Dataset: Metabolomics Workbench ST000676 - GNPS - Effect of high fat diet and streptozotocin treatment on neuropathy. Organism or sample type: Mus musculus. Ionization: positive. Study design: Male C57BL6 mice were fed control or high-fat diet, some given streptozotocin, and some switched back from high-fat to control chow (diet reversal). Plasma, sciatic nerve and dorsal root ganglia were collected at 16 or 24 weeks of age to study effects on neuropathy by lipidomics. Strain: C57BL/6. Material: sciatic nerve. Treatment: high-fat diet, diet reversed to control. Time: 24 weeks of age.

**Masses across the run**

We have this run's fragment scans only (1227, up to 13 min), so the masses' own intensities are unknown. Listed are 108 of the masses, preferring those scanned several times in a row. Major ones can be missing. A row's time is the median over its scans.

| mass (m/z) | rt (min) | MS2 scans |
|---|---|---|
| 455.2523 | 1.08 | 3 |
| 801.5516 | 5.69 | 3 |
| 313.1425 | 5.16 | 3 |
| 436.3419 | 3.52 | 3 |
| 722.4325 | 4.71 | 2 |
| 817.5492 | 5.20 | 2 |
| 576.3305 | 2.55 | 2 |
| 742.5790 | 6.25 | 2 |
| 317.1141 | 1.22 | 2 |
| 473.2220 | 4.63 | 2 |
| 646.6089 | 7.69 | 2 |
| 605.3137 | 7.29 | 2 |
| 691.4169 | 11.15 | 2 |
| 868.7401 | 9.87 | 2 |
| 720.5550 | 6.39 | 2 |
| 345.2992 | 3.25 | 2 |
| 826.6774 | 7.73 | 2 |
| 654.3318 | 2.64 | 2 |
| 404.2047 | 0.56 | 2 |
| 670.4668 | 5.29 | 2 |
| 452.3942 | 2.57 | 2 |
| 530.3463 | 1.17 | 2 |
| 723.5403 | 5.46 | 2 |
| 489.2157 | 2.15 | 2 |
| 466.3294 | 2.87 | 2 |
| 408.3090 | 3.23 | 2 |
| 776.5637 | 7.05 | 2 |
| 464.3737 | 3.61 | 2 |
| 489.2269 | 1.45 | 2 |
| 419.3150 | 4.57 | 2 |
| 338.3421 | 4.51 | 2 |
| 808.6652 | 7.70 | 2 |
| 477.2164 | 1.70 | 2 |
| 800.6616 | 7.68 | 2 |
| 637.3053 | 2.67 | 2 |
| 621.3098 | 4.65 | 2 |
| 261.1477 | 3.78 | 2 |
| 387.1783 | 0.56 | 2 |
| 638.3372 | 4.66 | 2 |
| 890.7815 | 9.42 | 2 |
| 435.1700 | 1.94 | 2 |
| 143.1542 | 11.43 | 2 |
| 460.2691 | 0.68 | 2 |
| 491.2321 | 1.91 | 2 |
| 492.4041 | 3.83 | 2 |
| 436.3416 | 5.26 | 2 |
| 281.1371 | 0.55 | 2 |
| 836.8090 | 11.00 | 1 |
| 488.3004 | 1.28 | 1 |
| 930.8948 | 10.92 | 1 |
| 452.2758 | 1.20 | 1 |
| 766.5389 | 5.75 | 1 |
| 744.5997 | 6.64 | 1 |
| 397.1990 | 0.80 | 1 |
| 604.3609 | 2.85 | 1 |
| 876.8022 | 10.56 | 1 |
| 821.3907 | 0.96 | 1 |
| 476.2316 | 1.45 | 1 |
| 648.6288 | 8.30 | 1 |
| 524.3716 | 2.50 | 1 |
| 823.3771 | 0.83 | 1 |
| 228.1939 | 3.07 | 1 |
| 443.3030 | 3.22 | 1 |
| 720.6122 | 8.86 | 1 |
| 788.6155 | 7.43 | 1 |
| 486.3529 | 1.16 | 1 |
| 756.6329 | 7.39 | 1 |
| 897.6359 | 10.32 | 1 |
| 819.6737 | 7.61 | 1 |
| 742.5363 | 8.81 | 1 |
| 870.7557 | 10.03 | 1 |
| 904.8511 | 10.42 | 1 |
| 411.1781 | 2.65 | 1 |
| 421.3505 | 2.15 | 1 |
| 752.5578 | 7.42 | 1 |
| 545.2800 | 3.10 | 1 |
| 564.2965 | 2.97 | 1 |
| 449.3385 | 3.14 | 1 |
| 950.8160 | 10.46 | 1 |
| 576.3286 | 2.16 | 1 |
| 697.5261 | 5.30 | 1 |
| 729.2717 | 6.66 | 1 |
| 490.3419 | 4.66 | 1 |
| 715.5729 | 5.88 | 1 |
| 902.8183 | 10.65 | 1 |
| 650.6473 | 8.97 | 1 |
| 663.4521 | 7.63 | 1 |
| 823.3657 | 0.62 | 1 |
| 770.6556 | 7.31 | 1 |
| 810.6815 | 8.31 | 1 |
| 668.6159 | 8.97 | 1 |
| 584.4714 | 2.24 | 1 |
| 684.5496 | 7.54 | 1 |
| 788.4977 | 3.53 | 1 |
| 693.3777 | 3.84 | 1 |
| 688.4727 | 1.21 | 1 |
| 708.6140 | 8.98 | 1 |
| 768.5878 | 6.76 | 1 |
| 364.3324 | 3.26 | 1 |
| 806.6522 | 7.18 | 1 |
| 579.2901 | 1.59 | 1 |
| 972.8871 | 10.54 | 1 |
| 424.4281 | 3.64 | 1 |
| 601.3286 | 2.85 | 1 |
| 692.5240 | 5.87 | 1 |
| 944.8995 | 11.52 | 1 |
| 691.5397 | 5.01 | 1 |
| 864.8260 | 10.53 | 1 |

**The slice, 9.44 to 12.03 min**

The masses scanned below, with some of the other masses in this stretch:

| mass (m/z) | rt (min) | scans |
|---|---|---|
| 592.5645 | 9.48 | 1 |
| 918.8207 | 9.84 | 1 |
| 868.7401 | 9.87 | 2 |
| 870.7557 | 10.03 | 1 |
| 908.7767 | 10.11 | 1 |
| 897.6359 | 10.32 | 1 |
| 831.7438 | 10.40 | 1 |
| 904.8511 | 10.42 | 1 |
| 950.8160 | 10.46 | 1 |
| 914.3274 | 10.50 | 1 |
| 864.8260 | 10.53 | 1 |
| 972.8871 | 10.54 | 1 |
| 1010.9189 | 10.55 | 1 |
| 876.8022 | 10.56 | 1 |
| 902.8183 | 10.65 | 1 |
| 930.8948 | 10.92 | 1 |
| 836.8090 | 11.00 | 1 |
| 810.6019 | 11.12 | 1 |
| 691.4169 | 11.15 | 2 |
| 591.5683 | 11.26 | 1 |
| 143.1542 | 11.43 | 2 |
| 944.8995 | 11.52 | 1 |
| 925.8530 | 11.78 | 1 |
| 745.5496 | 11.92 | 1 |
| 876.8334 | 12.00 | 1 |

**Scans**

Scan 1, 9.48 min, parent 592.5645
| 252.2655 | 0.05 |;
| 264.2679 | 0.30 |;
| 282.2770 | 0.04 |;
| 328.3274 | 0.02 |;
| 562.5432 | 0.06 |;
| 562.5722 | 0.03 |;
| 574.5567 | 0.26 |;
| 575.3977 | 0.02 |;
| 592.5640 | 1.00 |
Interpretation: Lipid: Cer 18:1;O2/20:1 (C38H73NO3, [M+H]+).

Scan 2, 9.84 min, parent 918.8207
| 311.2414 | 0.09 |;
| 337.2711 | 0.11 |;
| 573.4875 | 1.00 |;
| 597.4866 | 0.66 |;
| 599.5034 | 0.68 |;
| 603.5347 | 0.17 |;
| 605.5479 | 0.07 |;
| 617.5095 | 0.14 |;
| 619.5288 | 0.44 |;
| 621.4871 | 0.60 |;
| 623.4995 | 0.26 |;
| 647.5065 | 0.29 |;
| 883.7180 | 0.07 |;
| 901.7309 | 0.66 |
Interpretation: Ion formula probably C57H108NO7+.

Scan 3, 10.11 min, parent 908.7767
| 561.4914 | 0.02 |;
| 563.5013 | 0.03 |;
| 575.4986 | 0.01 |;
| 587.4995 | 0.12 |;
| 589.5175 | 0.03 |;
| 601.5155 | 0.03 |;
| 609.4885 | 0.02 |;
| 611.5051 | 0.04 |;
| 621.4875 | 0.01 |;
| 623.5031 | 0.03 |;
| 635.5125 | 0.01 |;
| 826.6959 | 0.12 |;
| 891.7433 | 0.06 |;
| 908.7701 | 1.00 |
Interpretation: C58H102NO6+; most likely C58H98O6 as [M+NH4]+. No structure assigned. Class: Glycerolipids.

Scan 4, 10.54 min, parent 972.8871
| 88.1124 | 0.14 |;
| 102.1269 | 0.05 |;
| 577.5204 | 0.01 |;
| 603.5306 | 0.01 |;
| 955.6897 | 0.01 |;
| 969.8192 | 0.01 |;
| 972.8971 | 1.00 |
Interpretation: Ion formula probably C62H116NO6+. What was isolated is the M+2 isotope of that ion.

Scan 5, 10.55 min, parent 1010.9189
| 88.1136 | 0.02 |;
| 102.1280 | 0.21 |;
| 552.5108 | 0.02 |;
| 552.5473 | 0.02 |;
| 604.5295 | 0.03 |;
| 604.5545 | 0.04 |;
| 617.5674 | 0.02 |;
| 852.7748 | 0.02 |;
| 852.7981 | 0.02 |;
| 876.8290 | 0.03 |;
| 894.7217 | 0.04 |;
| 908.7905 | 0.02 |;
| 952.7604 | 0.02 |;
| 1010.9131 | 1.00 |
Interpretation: Ion formula probably C65H120NO6+. A better scan would help confirm this.

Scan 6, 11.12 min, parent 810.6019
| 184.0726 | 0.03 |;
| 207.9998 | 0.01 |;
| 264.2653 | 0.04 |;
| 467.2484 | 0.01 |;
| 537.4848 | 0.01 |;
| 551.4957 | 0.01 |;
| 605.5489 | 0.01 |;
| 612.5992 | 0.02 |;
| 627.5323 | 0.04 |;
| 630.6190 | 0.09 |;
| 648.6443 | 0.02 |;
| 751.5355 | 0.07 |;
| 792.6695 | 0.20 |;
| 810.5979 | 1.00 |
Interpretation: Ion formula probably C46H85NO8P+. This spectrum alone may not be enough to confirm it.

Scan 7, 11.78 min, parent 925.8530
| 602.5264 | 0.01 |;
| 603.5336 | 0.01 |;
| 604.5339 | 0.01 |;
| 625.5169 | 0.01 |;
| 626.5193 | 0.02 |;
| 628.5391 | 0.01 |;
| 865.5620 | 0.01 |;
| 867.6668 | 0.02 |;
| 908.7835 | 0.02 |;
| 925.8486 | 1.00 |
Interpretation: Composition C59H114NaO5+; not identified further. This ion alone may not settle the call.

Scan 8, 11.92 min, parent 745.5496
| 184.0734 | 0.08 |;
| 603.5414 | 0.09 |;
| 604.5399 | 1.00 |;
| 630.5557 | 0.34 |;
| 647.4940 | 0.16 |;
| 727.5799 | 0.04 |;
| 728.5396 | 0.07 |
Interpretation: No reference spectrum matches. Formula candidates: C40H78N2O8P+, score 0.21.

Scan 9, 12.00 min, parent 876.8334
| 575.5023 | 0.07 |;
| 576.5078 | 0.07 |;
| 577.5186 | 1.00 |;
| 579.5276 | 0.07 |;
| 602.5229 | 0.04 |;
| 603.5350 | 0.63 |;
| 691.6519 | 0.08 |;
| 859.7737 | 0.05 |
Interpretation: C56H110NO5+; most likely C56H106O5 as [M+NH4]+. No structure assigned. Class: Glycerolipids.

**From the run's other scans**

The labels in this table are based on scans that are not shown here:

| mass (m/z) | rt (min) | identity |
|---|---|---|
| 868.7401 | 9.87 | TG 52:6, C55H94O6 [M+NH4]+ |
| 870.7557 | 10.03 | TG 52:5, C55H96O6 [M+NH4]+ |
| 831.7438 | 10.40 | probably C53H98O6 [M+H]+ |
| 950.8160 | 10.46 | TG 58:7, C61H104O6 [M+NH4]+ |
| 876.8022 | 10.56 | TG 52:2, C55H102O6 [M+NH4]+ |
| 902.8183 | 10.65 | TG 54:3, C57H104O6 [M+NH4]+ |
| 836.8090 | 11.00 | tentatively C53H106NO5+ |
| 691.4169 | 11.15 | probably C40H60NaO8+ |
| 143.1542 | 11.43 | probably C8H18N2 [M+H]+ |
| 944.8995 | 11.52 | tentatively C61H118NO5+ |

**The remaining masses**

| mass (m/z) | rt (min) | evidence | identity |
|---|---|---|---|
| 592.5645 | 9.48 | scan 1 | Cer 18:1;O2/20:1, C38H73NO3 [M+H]+ |
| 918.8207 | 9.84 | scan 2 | tentatively C57H108NO7+ |
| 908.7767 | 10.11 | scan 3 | probably C58H98O6 [M+NH4]+ |
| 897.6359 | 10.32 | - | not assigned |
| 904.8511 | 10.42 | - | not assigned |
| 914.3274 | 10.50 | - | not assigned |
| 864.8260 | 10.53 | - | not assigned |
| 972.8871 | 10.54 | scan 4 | perhaps an isotope peak of C62H116NO6+ |
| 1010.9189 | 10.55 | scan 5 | tentatively C65H120NO6+ |
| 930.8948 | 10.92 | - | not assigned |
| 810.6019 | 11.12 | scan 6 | tentatively C46H85NO8P+ |
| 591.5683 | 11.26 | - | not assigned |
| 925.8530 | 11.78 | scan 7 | probably C59H114NaO5+ |
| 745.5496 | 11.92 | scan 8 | not assigned |
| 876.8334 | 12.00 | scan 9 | probably C56H106O5 [M+NH4]+ |